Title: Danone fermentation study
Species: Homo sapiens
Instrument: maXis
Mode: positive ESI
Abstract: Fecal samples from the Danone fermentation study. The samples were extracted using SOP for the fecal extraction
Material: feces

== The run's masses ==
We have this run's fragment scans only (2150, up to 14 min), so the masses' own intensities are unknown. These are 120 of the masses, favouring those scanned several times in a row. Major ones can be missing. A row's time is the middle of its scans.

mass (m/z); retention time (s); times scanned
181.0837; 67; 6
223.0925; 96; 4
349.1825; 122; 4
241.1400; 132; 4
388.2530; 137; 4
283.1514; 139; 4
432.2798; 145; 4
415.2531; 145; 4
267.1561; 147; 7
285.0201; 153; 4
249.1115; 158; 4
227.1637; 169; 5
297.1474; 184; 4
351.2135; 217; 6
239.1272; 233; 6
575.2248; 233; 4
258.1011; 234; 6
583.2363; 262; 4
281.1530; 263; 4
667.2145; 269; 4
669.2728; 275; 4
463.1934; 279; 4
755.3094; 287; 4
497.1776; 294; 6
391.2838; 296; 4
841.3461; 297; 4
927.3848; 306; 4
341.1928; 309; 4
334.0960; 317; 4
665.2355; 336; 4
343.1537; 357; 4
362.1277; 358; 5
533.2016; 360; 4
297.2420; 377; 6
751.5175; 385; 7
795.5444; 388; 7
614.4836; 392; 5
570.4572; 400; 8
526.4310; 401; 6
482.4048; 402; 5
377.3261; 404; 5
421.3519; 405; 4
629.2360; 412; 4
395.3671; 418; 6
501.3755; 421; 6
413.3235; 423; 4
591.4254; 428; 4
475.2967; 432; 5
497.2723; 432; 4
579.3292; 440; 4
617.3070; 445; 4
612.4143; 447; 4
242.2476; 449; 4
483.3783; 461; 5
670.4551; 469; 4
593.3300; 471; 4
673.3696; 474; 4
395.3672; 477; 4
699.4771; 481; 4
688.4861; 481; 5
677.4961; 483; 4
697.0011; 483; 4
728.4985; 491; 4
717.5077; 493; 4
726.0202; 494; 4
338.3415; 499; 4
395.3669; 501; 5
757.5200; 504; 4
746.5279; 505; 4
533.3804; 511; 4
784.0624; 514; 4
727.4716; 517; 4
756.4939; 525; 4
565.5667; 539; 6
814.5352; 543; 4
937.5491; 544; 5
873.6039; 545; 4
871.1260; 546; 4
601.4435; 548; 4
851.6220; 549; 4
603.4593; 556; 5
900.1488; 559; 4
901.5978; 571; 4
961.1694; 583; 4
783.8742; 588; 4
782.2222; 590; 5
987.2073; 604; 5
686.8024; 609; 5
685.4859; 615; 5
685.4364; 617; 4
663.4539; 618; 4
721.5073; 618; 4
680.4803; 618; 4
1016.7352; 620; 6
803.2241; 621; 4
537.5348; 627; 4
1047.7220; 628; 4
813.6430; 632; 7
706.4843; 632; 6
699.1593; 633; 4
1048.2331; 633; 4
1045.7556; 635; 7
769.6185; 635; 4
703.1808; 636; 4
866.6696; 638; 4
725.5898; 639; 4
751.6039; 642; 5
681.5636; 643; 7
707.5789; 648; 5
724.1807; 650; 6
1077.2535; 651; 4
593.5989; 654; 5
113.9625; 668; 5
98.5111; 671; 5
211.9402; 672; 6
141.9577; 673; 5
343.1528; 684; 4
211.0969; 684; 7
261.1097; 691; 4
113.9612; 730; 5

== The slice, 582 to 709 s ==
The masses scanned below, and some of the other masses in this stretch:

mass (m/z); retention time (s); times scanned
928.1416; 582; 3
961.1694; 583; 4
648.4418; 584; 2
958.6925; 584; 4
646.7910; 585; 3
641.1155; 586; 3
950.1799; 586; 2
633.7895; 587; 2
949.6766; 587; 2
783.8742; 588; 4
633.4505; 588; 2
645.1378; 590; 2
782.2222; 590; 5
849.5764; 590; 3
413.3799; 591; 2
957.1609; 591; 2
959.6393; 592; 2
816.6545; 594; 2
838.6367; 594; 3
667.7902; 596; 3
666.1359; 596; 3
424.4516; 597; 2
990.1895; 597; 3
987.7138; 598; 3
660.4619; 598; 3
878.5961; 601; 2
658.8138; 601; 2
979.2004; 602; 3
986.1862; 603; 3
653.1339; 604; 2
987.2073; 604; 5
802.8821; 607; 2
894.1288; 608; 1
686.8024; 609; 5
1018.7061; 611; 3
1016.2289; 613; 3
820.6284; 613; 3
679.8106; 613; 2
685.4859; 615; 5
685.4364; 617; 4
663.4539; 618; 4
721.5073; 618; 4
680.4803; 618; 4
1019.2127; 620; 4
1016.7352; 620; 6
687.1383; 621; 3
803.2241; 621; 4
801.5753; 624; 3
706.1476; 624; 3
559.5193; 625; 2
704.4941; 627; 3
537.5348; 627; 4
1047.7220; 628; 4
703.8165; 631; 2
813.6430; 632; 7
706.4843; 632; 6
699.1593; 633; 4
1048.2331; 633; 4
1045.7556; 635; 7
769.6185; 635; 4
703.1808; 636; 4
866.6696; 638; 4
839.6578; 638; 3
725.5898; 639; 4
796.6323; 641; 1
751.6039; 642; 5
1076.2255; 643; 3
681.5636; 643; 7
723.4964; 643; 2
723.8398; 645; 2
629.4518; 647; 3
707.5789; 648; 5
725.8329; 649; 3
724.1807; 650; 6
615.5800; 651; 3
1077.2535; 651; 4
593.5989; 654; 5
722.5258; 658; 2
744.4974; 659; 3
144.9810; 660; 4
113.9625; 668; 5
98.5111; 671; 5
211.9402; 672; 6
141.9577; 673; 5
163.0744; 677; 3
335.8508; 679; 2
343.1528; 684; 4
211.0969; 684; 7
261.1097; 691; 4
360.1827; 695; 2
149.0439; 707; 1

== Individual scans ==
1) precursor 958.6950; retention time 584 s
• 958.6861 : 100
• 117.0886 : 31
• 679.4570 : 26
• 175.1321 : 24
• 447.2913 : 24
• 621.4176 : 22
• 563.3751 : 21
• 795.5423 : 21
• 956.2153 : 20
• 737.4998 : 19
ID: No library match. Formula: undetermined.

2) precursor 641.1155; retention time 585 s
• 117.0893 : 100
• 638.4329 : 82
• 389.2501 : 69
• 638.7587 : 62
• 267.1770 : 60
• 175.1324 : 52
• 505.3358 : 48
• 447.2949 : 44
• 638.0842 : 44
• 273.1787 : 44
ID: Ion formula probably C30H25O16+. A better scan would help confirm this. Much of the strong signal is not assigned to this ion.

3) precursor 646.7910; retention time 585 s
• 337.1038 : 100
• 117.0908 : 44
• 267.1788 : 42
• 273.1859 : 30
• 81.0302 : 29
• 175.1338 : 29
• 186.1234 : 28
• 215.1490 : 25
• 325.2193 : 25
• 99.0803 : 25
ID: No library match. Formula: undetermined. By mass alone: 117.0908 C6H13O2+, 99.0803 C6H11O+.

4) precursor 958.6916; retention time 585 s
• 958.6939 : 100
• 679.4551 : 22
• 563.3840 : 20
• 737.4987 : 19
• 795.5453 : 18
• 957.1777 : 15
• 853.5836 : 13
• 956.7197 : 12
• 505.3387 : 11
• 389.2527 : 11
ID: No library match. Formula: undetermined.

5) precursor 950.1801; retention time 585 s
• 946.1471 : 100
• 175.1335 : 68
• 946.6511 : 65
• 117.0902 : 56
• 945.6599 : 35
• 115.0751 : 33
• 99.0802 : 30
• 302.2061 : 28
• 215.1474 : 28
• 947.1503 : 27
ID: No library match. Formula: undetermined. By mass alone: 115.0751 C6H11O2+, 99.0802 C6H11O+.

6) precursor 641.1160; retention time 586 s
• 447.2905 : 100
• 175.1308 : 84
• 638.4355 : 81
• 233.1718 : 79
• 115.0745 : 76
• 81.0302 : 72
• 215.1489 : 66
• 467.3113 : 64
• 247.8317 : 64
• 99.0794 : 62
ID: Ion formula probably C30H25O16+. A better scan would help confirm this. Much of the strong signal is not assigned to this ion.

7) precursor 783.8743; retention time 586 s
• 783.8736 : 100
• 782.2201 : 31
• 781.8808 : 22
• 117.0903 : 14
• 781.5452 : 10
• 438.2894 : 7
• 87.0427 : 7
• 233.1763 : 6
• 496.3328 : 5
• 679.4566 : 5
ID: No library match. Formula: undetermined. By mass alone: 117.0903 C6H13O2+, 87.0427 C4H7O2+.

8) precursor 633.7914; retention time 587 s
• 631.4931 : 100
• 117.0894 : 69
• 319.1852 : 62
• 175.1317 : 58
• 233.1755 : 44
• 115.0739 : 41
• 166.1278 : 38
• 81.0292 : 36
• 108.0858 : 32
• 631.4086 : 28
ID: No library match. Formula: undetermined.

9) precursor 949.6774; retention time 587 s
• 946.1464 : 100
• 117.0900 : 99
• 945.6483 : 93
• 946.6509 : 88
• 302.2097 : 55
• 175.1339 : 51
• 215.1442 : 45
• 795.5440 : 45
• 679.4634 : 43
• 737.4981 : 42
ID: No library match. Formula: undetermined.

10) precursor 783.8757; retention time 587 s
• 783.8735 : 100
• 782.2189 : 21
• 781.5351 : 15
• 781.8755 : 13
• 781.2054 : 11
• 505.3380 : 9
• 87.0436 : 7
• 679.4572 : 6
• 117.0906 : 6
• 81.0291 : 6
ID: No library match. Formula: undetermined. By mass alone: 117.0906 C6H13O2+, 87.0436 C4H7O2+.

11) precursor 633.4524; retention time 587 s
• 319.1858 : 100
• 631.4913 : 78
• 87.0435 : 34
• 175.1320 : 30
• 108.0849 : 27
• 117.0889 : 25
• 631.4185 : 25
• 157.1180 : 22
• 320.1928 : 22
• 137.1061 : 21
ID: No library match. Formula: undetermined. By mass alone: 137.1061 C8H13N2+, 87.0435 C4H7O2+.

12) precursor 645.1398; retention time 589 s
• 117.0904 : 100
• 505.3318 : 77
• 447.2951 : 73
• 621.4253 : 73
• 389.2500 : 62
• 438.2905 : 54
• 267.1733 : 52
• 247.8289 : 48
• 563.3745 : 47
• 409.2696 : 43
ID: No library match. Formula: undetermined. By mass alone: 117.0904 C6H13O2+.

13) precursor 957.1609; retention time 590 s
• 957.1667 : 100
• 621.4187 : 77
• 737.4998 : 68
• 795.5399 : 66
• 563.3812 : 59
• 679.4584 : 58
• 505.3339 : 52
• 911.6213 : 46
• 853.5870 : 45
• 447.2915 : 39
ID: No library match. Formula: undetermined.

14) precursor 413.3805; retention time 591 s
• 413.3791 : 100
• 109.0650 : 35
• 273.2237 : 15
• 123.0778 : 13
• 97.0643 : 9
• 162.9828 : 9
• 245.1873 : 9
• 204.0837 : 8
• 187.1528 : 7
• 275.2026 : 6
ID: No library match. Formula: undetermined. By mass alone: 97.0643 C6H9O+.

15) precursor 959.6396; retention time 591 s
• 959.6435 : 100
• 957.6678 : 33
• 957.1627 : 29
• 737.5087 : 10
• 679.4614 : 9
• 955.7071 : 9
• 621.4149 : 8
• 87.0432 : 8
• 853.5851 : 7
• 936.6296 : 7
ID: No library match. Formula: undetermined. By mass alone: 87.0432 C4H7O2+.

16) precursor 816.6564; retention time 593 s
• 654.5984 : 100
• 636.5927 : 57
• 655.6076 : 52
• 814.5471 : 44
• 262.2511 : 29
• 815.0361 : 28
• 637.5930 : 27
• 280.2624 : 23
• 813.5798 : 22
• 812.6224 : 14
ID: A weak lead: HexCer 40:1;O4, C46H89NO10, [M+H]+. A better scan would help confirm this.
Peak formulas, by exact mass: m/z 654.5984 C40H80NO5+; m/z 280.2624 C18H34NO+; m/z 262.2511 C18H32N+

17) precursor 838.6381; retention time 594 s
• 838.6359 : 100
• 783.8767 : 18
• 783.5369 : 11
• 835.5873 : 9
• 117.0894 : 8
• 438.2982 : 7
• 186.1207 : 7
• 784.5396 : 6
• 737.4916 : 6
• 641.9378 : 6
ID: Appears at about the same time as scan 16, and the two masses fit one molecule, C46H89NO10, as [M+H]+ there and [M+Na]+ here. So this ion is probably C46H89NNaO10+.

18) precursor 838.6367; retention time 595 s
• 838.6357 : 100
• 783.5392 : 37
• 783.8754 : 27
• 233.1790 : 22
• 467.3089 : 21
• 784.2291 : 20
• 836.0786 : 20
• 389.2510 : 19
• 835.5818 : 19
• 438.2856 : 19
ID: Comes out with scan 16, and together they fit one molecule, C46H89NO10, as [M+H]+ there and [M+Na]+ here. The ion is then C46H89NNaO10+.

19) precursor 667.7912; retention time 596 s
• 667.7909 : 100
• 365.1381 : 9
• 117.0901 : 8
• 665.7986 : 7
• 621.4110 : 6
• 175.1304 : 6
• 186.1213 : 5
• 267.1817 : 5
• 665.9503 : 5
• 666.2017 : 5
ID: Reads as inorganic or metal-containing ion. A better scan would help confirm this.

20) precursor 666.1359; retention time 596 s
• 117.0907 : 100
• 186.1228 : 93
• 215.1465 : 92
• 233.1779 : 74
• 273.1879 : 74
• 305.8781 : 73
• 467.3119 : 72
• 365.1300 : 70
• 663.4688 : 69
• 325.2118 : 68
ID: Ion formula probably C21H30N7O14P2+. A better scan would help confirm this.

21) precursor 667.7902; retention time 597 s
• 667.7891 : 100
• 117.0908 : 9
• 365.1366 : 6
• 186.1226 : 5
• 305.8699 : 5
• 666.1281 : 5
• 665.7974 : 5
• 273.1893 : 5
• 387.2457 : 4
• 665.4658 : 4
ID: Reads as inorganic or metal-containing ion. A better scan would help confirm this.

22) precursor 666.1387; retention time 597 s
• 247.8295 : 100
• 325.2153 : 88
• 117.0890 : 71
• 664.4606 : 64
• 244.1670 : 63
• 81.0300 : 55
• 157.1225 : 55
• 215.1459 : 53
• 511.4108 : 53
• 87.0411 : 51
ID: Reads as inorganic or metal-containing ion. A better scan would help confirm this.

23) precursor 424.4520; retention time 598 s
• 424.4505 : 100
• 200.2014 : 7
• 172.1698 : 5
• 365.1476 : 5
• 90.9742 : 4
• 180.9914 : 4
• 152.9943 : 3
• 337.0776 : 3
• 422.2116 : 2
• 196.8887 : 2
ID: Ion formula probably C28H58NO+. A better scan would help confirm this.

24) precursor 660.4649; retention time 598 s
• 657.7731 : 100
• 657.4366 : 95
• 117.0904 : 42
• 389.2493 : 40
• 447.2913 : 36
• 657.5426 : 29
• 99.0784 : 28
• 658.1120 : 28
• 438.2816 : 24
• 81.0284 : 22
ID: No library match. Formula: undetermined. By mass alone: 117.0904 C6H13O2+.

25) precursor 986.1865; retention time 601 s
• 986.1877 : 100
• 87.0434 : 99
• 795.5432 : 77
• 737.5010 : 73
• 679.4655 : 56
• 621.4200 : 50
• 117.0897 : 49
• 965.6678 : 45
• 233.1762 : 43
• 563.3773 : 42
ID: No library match. Formula: undetermined. By mass alone: 87.0434 C4H7O2+.

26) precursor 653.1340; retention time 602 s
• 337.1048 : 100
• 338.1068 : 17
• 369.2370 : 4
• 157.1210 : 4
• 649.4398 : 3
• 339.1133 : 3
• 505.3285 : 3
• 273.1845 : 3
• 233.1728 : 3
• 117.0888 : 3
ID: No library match. Candidate ion formulas, none certain: C28H29O18+ 0.79. If right, neutral C28H28O18, [M+H]+.

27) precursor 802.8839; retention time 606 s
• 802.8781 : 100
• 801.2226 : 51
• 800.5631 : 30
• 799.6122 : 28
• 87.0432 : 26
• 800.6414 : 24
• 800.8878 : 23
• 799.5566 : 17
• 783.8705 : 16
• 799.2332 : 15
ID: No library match. Formula: undetermined. By mass alone: 87.0432 C4H7O2+.

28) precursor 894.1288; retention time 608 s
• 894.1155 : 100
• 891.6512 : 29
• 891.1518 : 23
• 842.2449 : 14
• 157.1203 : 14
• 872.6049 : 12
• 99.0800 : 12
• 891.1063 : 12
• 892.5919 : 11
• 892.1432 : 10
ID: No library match. Formula: undetermined. By mass alone: 99.0800 C6H11O+.

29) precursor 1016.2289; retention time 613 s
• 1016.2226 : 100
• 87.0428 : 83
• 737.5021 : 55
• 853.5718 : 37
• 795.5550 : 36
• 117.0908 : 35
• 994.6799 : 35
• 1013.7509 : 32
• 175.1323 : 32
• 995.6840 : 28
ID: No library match. Formula: undetermined. By mass alone: 117.0908 C6H13O2+, 87.0428 C4H7O2+.

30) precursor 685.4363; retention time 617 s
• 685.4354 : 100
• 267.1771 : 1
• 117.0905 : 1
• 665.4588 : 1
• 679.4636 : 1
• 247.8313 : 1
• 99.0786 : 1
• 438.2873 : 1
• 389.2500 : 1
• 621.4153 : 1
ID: Ion formula probably C42H63NaO4P+. This ion alone may not settle the call.

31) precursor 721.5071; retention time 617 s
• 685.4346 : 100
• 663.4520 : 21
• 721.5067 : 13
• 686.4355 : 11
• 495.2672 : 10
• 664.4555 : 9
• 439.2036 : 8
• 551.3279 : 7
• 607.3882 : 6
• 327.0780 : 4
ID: Ion formula probably C44H70N2O4P+. This ion alone may not settle the call. Much of the strong signal is not assigned to this ion.

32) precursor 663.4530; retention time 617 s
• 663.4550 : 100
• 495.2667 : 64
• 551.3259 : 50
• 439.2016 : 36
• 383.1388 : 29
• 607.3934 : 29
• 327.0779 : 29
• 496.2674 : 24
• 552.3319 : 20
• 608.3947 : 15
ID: Level 2: Tris(2,4-di-tert-butylphenyl)phosphate | C42H63O4P | [M+H]+ | CC(C)(C)c1ccc(OP(=O)(Oc2ccc(C(C)(C)C)cc2C(C)(C)C)Oc2ccc(C(C)(C)C)cc2C(C)(C)C)c(C(C)(C)C)c1. Compound class: Organic acids and derivatives > Organic phosphoric acids and derivatives.
Peak formulas, by exact mass: m/z 663.4550 C42H64O4P+ precursor; m/z 608.3947 C38H57O4P+•; m/z 551.3259 C34H48O4P+; m/z 439.2016 C26H32O4P+; m/z 383.1388 C22H24O4P+

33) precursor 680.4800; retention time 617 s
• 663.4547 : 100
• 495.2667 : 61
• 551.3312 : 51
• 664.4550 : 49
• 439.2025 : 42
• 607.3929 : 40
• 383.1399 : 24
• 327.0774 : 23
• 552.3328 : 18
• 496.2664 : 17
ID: Elutes with scan 32, and together they fit one molecule, C42H63O4P, as [M+H]+ there and [M+NH4]+ here. So this ion is probably C42H67NO4P+.

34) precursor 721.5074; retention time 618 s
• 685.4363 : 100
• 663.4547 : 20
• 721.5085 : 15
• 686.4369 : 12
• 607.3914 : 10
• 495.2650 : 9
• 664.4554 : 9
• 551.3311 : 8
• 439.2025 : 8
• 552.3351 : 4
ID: Ion formula probably C44H70N2O4P+. This ion alone may not settle the call. Much of the strong signal is not assigned to this ion.

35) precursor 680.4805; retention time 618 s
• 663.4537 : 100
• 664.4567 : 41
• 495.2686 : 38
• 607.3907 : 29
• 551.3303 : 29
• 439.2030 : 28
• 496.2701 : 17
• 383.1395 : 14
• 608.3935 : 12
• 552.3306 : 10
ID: Appears at about the same time as scan 32, and together they fit one molecule, C42H63O4P, as [M+H]+ there and [M+NH4]+ here. The ion is then C42H67NO4P+.

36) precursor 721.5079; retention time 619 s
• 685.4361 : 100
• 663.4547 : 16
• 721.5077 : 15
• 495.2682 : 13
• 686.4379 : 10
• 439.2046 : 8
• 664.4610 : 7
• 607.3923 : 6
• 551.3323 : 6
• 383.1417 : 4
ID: Ion formula probably C44H70N2O4P+. This ion alone may not settle the call. Much of the strong signal is not assigned to this ion.

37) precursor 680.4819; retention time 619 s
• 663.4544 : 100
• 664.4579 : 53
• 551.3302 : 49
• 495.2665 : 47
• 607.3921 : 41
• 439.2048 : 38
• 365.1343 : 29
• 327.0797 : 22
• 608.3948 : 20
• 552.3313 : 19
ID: Comes out with scan 32, and together they fit one molecule, C42H63O4P, as [M+H]+ there and [M+NH4]+ here. The ion is then C42H67NO4P+.

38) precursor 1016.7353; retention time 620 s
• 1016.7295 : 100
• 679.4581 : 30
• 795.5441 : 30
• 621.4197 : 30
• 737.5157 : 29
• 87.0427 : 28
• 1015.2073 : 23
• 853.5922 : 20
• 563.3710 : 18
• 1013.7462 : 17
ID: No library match. Formula: undetermined. By mass alone: 87.0427 C4H7O2+.

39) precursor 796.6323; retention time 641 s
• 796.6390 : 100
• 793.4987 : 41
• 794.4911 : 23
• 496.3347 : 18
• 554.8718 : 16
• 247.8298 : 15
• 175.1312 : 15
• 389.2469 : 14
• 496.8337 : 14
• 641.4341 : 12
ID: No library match. Formula: undetermined.

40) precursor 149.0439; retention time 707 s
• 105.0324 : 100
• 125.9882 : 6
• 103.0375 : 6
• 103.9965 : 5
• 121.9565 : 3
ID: Ion formula probably C5H9O5+.

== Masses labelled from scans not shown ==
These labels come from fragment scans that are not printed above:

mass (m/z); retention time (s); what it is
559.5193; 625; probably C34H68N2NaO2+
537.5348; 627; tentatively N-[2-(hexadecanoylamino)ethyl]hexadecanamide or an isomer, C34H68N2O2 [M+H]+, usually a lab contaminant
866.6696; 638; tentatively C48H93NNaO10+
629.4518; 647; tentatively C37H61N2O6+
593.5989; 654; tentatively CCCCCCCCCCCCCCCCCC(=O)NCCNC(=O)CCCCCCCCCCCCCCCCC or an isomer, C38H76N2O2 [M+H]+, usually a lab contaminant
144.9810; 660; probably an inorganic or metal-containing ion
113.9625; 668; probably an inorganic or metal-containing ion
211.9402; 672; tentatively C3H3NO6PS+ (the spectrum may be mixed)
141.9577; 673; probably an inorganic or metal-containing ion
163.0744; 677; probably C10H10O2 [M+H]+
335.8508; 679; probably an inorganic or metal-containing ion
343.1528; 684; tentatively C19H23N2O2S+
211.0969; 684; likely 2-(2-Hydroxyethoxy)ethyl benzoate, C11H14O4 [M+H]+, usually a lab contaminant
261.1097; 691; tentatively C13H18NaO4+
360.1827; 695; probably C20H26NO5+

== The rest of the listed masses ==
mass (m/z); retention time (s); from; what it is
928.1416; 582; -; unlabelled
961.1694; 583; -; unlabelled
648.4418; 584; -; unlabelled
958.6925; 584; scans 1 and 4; unlabelled
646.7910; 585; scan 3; unlabelled
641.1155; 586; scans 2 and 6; tentatively C30H25O16+ (the spectrum may be mixed)
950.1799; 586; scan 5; unlabelled
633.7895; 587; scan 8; unlabelled
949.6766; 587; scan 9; unlabelled
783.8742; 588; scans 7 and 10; unlabelled
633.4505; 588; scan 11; unlabelled
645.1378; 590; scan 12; unlabelled
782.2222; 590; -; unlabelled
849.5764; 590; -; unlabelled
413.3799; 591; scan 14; unlabelled
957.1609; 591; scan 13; unlabelled
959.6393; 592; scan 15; unlabelled
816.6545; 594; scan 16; tentatively HexCer 40:1;O4, C46H89NO10 [M+H]+
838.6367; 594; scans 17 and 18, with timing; probably [M+Na]+ of the molecule that gives 816.6545 (tentatively HexCer 40:1;O4)
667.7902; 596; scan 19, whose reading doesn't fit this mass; unlabelled
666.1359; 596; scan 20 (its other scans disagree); tentatively C21H30N7O14P2+
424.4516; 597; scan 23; tentatively C28H58NO+
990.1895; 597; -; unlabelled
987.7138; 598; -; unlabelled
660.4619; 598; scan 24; unlabelled
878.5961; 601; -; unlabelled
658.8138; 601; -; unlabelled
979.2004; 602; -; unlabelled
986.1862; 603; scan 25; unlabelled
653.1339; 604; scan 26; unlabelled
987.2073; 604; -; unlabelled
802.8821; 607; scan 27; unlabelled
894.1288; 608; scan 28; unlabelled
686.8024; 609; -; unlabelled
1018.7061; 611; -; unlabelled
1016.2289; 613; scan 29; unlabelled
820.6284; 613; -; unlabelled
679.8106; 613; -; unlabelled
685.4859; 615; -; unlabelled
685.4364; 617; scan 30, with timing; probably [M+Na]+ of the molecule that gives 663.4539 (putatively Tris(2,4-di-tert-butylphenyl)phosphate), usually a lab contaminant
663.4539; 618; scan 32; putatively Tris(2,4-di-tert-butylphenyl)phosphate, C42H63O4P [M+H]+, usually a lab contaminant
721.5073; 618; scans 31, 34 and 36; tentatively C44H70N2O4P+ (the spectrum may be mixed)
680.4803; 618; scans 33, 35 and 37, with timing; probably [M+NH4]+ of the molecule that gives 663.4539 (putatively Tris(2,4-di-tert-butylphenyl)phosphate), usually a lab contaminant
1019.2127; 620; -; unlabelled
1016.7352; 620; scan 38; unlabelled
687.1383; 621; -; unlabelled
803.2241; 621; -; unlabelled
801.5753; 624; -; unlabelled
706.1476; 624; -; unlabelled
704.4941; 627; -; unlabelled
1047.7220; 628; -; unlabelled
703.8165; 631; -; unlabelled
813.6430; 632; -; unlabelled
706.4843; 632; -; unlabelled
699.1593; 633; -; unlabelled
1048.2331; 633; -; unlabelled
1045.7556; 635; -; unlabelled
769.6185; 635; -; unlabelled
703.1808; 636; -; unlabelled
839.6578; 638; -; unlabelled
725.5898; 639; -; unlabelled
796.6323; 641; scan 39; unlabelled
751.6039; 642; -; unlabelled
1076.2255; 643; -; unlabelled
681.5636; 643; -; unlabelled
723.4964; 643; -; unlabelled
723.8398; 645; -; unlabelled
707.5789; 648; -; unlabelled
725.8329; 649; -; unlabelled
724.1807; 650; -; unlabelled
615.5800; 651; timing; probably [M+Na]+ of the molecule that gives 593.5989 (C38H76N2O2), usually a lab contaminant
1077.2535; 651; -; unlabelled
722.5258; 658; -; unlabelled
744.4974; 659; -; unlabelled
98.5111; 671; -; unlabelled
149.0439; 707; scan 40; tentatively C5H9O5+

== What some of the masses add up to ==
- At 594 s, 2 masses probably come from one molecule, tentatively HexCer 40:1;O4 (C46H89NO10): 816.6545 [M+H]+ and 838.6367 [M+Na]+.
- At 618 s, 3 masses probably come from one molecule, putatively Tris(2,4-di-tert-butylphenyl)phosphate (C42H63O4P), usually a lab contaminant: 663.4539 [M+H]+, 685.4364 [M+Na]+ and 680.4803 [M+NH4]+.
- At 654 s, 2 masses probably come from one molecule, tentatively CCCCCCCCCCCCCCCCCC(=O)NCCNC(=O)CCCCCCCCCCCCCCCCC or an isomer (C38H76N2O2), usually a lab contaminant: 593.5989 [M+H]+ and 615.5800 [M+Na]+.